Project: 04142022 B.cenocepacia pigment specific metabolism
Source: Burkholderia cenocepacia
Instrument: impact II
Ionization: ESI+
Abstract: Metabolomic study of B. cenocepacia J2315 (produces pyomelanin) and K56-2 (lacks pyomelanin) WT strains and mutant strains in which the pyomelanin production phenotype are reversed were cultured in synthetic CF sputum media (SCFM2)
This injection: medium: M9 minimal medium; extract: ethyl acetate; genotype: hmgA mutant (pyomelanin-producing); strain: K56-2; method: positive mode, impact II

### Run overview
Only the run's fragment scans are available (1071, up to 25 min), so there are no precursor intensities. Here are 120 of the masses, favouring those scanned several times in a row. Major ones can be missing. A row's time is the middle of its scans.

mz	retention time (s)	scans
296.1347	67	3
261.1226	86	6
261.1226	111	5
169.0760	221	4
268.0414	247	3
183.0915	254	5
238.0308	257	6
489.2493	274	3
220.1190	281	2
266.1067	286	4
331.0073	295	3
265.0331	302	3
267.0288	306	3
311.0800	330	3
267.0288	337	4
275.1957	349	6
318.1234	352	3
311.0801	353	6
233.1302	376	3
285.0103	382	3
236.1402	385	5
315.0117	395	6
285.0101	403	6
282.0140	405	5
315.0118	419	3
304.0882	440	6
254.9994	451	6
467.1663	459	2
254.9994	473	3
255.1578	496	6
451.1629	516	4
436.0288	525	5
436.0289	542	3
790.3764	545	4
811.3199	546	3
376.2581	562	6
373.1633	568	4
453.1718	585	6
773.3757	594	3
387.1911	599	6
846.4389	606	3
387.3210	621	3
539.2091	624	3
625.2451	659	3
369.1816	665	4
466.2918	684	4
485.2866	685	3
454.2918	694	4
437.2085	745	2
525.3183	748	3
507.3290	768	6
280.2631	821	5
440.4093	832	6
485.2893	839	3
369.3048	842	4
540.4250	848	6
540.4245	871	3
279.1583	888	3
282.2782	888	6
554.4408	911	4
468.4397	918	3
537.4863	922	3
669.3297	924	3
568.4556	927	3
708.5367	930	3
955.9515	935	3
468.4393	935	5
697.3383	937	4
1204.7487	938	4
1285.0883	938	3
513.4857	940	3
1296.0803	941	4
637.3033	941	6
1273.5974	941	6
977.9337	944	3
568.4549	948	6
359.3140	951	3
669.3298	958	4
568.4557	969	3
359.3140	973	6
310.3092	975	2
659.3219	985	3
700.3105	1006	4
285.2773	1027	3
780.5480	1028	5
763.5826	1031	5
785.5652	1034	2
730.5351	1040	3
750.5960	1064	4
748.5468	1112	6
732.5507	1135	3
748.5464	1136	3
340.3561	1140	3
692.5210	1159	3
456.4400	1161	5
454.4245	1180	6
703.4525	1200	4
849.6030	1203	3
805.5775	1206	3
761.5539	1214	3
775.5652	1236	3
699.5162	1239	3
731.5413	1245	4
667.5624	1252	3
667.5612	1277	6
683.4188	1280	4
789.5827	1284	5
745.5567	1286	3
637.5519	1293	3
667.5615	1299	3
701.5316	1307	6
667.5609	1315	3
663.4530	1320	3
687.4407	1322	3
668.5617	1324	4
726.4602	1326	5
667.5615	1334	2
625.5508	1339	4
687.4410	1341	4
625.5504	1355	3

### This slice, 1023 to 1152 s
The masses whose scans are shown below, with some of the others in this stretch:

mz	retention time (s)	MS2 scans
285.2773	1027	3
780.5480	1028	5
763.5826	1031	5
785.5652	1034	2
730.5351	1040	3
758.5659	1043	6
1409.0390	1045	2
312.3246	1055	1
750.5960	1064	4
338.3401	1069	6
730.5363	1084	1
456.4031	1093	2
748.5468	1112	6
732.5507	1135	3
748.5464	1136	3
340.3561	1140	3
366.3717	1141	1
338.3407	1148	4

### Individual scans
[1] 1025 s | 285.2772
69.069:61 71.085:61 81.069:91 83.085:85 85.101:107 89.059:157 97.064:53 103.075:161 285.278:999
Tentatively stearic acid, CCCCCCCCCCCCCCCCCC(=O)O or a related isomer (C18H36O2, [M+H]+). (p = 0.54). Class: Fatty Acyls.
Assigned peaks: 69.069 = C5H9+; 71.085 = C5H11+; 81.069 = C6H9+; 83.085 = C6H11+; 85.101 = C6H13+; 97.064 = C6H9O+; 103.075 = C5H11O2+ (loss of C13H26); 285.278 = C18H37O2+ (precursor)

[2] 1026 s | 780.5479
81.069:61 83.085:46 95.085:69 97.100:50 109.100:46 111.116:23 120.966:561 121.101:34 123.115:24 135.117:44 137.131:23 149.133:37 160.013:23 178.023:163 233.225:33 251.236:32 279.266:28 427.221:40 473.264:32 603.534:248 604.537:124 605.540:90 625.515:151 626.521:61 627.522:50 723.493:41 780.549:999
Composition C42H80NNaO8P+; not identified further. (p = 0.91). Class: Glycerophospholipids.
Assigned peaks: 81.069 = C6H9+; 83.085 = C6H11+; 95.085 = C7H11+; 97.100 = C7H13+; 109.100 = C8H13+; 111.116 = C8H15+; 121.101 = C9H13+; 135.117 = C10H15+; 149.133 = C11H17+; 160.013 = C3H8NNaO3P+; 178.023 = C3H10NNaO4P+; 251.236 = C17H31O+; 279.266 = C17H36NaO+; 626.521 = C35H74NNaO4P+ (loss of C7H6O4); 723.493 = C39H73NaO8P+ (loss of C3H7N); 780.549 = C42H80NNaO8P+ (precursor)

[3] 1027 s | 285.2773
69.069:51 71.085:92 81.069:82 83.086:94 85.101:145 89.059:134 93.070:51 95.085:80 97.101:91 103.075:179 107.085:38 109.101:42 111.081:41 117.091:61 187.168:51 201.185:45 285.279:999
Tentatively stearic acid, CCCCCCCCCCCCCCCCCC(=O)O or a related isomer (C18H36O2, [M+H]+). (p = 0.55). Class: Fatty Acyls.
Assigned peaks: 69.069 = C5H9+; 71.085 = C5H11+; 81.069 = C6H9+; 83.086 = C6H11+; 85.101 = C6H13+; 93.070 = C7H9+; 95.085 = C7H11+; 97.101 = C7H13+ (loss of C11H24O2); 103.075 = C5H11O2+ (loss of C13H26); 107.085 = C8H11+; 109.101 = C8H13+; 111.081 = C7H11O+; 117.091 = C6H13O2+ (loss of C12H24); 187.168 = C11H23O2+ (loss of C7H14); 201.185 = C12H25O2+ (loss of C6H12); 285.279 = C18H37O2+ (precursor)

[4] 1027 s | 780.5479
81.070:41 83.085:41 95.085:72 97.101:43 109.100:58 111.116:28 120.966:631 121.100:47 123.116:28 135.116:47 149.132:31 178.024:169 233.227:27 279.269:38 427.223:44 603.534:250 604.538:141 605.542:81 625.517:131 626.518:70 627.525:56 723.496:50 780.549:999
Composition C42H80NNaO8P+; not identified further. (p = 0.91).
Assigned peaks: 81.070 = C6H9+; 83.085 = C6H11+; 95.085 = C7H11+; 97.101 = C7H13+; 109.100 = C8H13+; 111.116 = C8H15+; 121.100 = C9H13+; 123.116 = C9H15+; 135.116 = C10H15+; 149.132 = C11H17+; 178.024 = C3H10NNaO4P+; 233.227 = C17H29+; 279.269 = C19H35O+; 780.549 = C42H80NNaO8P+ (precursor)

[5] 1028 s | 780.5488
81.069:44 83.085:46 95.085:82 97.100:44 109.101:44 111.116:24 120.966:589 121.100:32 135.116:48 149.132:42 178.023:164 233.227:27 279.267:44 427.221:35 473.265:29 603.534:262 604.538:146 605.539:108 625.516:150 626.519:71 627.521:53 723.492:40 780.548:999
Composition C42H80NNaO8P+; not identified further. (p = 0.91). Class: Glycerophospholipids.
Assigned peaks: 81.069 = C6H9+; 83.085 = C6H11+; 95.085 = C7H11+; 97.100 = C7H13+; 109.101 = C8H13+; 111.116 = C8H15+; 121.100 = C9H13+; 135.116 = C10H15+; 149.132 = C11H17+; 178.023 = C3H10NNaO4P+; 723.492 = C39H73NaO8P+ (loss of C3H7N); 780.548 = C42H80NNaO8P+ (precursor)

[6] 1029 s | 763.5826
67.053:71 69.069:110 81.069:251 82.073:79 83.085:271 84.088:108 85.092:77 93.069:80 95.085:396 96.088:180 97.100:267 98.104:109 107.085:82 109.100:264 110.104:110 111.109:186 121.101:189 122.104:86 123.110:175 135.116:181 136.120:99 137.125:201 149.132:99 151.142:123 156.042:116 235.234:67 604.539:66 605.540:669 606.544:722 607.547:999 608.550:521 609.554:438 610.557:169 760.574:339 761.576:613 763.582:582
Small ions: 149.132 C11H17+, 135.116 C10H15+, 121.101 C9H13+, 109.100 C8H13+, 107.085 C8H11+, 95.085 C7H11+, 93.069 C7H9+, 83.085 C6H11+, 81.069 C6H9+, 69.069 C5H9+, 67.053 C5H7+. No formula scored well. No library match.

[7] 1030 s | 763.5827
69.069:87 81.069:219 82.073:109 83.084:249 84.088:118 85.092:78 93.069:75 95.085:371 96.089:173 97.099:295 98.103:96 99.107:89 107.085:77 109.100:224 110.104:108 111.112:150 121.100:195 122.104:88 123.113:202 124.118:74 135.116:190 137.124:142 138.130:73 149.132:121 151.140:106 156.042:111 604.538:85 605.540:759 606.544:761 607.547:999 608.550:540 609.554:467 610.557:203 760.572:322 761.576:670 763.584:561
Small ions: 149.132 C11H17+, 135.116 C10H15+, 121.100 C9H13+, 109.100 C8H13+, 107.085 C8H11+, 95.085 C7H11+, 93.069 C7H9+, 83.084 C6H11+, 81.069 C6H9+, 69.069 C5H9+. No formula scored well. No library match.

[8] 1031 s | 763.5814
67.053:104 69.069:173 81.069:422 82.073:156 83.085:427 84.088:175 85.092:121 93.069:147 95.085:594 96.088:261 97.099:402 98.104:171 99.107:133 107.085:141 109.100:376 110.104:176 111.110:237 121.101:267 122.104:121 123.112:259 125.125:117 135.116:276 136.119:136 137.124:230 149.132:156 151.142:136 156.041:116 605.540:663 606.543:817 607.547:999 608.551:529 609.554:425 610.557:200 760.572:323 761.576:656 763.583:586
Small ions: 149.132 C11H17+, 135.116 C10H15+, 121.101 C9H13+, 109.100 C8H13+, 107.085 C8H11+, 95.085 C7H11+, 93.069 C7H9+, 83.085 C6H11+, 81.069 C6H9+, 69.069 C5H9+, 67.053 C5H7+. No formula scored well. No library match.

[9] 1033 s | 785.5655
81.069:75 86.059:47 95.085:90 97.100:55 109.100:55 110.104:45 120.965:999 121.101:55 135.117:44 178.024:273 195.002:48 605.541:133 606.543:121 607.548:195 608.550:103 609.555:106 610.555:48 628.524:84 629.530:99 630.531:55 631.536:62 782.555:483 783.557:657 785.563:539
Small ions: 121.101 C9H13+, 109.100 C8H13+, 97.100 C7H13+, 95.085 C7H11+. No formula scored well. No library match.

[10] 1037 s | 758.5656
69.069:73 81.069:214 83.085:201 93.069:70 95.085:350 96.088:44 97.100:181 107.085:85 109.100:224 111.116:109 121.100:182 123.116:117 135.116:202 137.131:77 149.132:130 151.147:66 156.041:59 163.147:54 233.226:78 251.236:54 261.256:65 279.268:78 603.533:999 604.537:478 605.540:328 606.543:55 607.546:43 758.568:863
Composition C42H81NO8P+; not identified further. (p = 0.99). Class: Glycerophospholipids.
Assigned peaks: 69.069 = C5H9+; 81.069 = C6H9+; 83.085 = C6H11+; 93.069 = C7H9+; 95.085 = C7H11+; 97.100 = C7H13+; 107.085 = C8H11+; 109.100 = C8H13+; 111.116 = C8H15+; 121.100 = C9H13+; 123.116 = C9H15+; 135.116 = C10H15+; 137.131 = C10H17+; 149.132 = C11H17+; 151.147 = C11H19+; 156.041 = C3H11NO4P+; 163.147 = C12H19+; 233.226 = C17H29+; 251.236 = C17H31O+; 261.256 = C19H33+; 279.268 = C19H35O+; 603.533 = C39H71O4+ (loss of C3H10NO4P); 758.568 = C42H81NO8P+ (precursor)

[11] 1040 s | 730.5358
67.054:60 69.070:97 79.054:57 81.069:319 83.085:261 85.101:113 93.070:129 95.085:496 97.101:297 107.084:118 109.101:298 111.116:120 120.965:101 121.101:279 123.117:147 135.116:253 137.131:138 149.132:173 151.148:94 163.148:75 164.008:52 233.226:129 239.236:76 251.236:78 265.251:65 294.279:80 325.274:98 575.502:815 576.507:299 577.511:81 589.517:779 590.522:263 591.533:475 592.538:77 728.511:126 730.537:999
[M+H]+ of PE 35:2, C40H76NO8P (rule-based lipid annotation).
Assigned peaks: 67.054 = C5H7+; 69.070 = C5H9+; 79.054 = C6H7+; 81.069 = C6H9+; 83.085 = C6H11+; 85.101 = C6H13+; 93.070 = C7H9+; 95.085 = C7H11+; 97.101 = C7H13+; 107.084 = C8H11+; 109.101 = C8H13+; 111.116 = C8H15+; 121.101 = C9H13+; 123.117 = C9H15+; 135.116 = C10H15+; 137.131 = C10H17+; 149.132 = C11H17+; 151.148 = C11H19+; 163.148 = C12H19+; 233.226 = C17H29+; 239.236 = C16H31O+; 251.236 = C17H31O+; 265.251 = C18H33O+; 294.279 = C19H36NO+; 325.274 = C20H37O3+; 575.502 = C37H67O4+ (loss of C3H10NO4P); 589.517 = C38H69O4+ (loss of C2H8NO4P); 591.533 = C38H71O4+ (loss of C2H6NO4P); 730.537 = C40H77NO8P+ (precursor)

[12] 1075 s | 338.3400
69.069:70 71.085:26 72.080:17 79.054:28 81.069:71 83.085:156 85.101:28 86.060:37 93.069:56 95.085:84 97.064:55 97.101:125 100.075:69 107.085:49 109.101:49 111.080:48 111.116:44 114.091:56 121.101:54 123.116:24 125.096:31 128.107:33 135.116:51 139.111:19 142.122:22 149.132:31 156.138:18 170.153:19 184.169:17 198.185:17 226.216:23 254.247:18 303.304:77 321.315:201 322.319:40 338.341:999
Likely formula C22H43NO ([M+H]+, ion C22H44NO+). (p = 0.96).
Assigned peaks: 69.069 = C5H9+; 71.085 = C5H11+; 72.080 = C4H10N+; 79.054 = C6H7+; 81.069 = C6H9+; 83.085 = C6H11+; 85.101 = C6H13+; 86.060 = C4H8NO+; 93.069 = C7H9+; 95.085 = C7H11+; 97.064 = C6H9O+; 97.101 = C7H13+; 100.075 = C5H10NO+; 107.085 = C8H11+; 109.101 = C8H13+; 111.080 = C7H11O+; 111.116 = C8H15+; 114.091 = C6H12NO+; 121.101 = C9H13+; 123.116 = C9H15+; 125.096 = C8H13O+; 128.107 = C7H14NO+; 135.116 = C10H15+; 139.111 = C9H15O+ (loss of C13H29N); 142.122 = C8H16NO+ (loss of C14H28); 149.132 = C11H17+; 156.138 = C9H18NO+ (loss of C13H26); 170.153 = C10H20NO+ (loss of C12H24); 184.169 = C11H22NO+ (loss of C11H22); 198.185 = C12H24NO+ (loss of C10H20); 226.216 = C14H28NO+ (loss of C8H16); 254.247 = C16H32NO+ (loss of C6H12); 303.304 = C22H39+ (loss of H2O + NH3); 321.315 = C22H41O+ (loss of NH3); 338.341 = C22H44NO+ (precursor)

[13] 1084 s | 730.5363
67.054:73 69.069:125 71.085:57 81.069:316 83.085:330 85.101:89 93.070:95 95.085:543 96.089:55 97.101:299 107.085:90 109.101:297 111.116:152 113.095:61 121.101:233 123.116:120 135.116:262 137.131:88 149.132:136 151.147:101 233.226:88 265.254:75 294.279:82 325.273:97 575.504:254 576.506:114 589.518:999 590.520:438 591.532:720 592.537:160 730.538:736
[M+H]+ of PE 35:2, C40H76NO8P (rule-based lipid annotation). Only the total of carbons and double bonds is known.
Assigned peaks: 67.054 = C5H7+; 69.069 = C5H9+; 71.085 = C5H11+; 81.069 = C6H9+; 83.085 = C6H11+; 85.101 = C6H13+; 93.070 = C7H9+; 95.085 = C7H11+; 97.101 = C7H13+; 107.085 = C8H11+; 109.101 = C8H13+; 111.116 = C8H15+; 113.095 = C7H13O+; 121.101 = C9H13+; 123.116 = C9H15+; 135.116 = C10H15+; 137.131 = C10H17+; 149.132 = C11H17+; 151.147 = C11H19+; 233.226 = C17H29+; 294.279 = C19H36NO+; 325.273 = C20H37O3+; 575.504 = C37H67O4+ (loss of C3H10NO4P); 589.518 = C38H69O4+ (loss of C2H8NO4P); 591.532 = C38H71O4+ (loss of C2H6NO4P); 730.538 = C40H77NO8P+ (precursor)

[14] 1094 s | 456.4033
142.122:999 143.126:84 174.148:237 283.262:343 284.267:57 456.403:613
Ion formula probably C27H54NO4+. (p = 0.62).
Assigned peaks: 142.122 = C8H16NO+; 174.148 = C9H20NO2+; 283.262 = C18H35O2+ (loss of C9H19NO2); 456.403 = C27H54NO4+ (precursor)

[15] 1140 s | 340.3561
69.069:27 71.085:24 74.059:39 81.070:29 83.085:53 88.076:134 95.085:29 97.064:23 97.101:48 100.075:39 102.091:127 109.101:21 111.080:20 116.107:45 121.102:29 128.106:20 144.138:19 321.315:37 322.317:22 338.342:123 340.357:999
Tentatively Docosanamide, CCCCCCCCCCCCCCCCCCCCCC(N)=O or a related isomer (C22H45NO, [M+H]+). (p = 0.70). Class: Fatty Acyls.
Assigned peaks: 69.069 = C5H9+; 71.085 = C5H11+; 74.059 = C3H8NO+; 81.070 = C6H9+; 83.085 = C6H11+; 88.076 = C4H10NO+; 95.085 = C7H11+; 97.064 = C6H9O+; 97.101 = C7H13+; 100.075 = C5H10NO+; 102.091 = C5H12NO+; 109.101 = C8H13+; 111.080 = C7H11O+; 116.107 = C6H14NO+; 121.102 = C9H13+; 128.106 = C7H14NO+; 144.138 = C8H18NO+ (loss of C14H28); 340.357 = C22H46NO+ (precursor)

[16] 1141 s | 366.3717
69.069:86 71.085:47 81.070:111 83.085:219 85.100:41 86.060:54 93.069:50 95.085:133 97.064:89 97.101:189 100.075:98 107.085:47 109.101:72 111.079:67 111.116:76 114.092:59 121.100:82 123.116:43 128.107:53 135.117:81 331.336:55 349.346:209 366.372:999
Likely formula C24H47NO ([M+H]+, ion C24H48NO+). (p = 0.93).
Assigned peaks: 69.069 = C5H9+; 71.085 = C5H11+; 81.070 = C6H9+; 83.085 = C6H11+; 85.100 = C6H13+; 86.060 = C4H8NO+; 93.069 = C7H9+; 95.085 = C7H11+; 97.064 = C6H9O+; 97.101 = C7H13+; 100.075 = C5H10NO+; 107.085 = C8H11+; 109.101 = C8H13+; 111.079 = C7H11O+; 111.116 = C8H15+; 114.092 = C6H12NO+; 121.100 = C9H13+; 123.116 = C9H15+; 128.107 = C7H14NO+; 135.117 = C10H15+; 331.336 = C24H43+ (loss of H2O + NH3); 349.346 = C24H45O+ (loss of NH3); 366.372 = C24H48NO+ (precursor)

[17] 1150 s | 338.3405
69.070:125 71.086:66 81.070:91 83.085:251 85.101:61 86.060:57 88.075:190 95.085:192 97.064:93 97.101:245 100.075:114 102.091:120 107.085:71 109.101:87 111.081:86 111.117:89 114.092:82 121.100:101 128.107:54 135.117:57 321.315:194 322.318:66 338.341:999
Probably FA 22:1 amide, C22H43NO, as [M+H]+. (p = 0.90).
Assigned peaks: 69.070 = C5H9+; 71.086 = C5H11+; 81.070 = C6H9+; 83.085 = C6H11+; 85.101 = C6H13+; 86.060 = C4H8NO+; 88.075 = C4H10NO+; 95.085 = C7H11+; 97.064 = C6H9O+; 97.101 = C7H13+; 100.075 = C5H10NO+; 102.091 = C5H12NO+; 107.085 = C8H11+; 109.101 = C8H13+; 111.081 = C7H11O+; 111.117 = C8H15+; 114.092 = C6H12NO+; 121.100 = C9H13+; 128.107 = C7H14NO+; 135.117 = C10H15+; 321.315 = C22H41O+ (loss of NH3); 338.341 = C22H44NO+ (precursor)

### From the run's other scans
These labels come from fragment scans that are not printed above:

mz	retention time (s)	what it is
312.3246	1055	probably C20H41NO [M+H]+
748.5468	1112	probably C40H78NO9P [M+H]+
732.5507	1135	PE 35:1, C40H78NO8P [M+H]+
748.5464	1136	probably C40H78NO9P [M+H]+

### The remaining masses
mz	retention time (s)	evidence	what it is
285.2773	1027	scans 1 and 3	tentatively stearic acid or an isomer, C18H36O2 [M+H]+
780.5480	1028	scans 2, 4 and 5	C42H80NNaO8P+
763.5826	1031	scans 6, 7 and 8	unknown
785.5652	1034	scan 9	unknown
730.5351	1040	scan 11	PE 35:2, C40H76NO8P [M+H]+
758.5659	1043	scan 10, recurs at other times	C42H81NO8P+ (perhaps background, or a peak's tail)
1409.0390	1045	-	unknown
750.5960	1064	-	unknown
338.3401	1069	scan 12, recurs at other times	probably C22H43NO [M+H]+ (perhaps background, or a peak's tail)
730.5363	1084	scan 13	PE 35:2, C40H76NO8P [M+H]+
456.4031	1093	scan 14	tentatively C27H54NO4+
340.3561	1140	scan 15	tentatively Docosanamide or an isomer, C22H45NO [M+H]+, usually a lab contaminant
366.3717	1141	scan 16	probably C24H47NO [M+H]+
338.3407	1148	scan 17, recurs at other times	likely FA 22:1 amide, C22H43NO [M+H]+, usually a lab contaminant (perhaps background, or a peak's tail)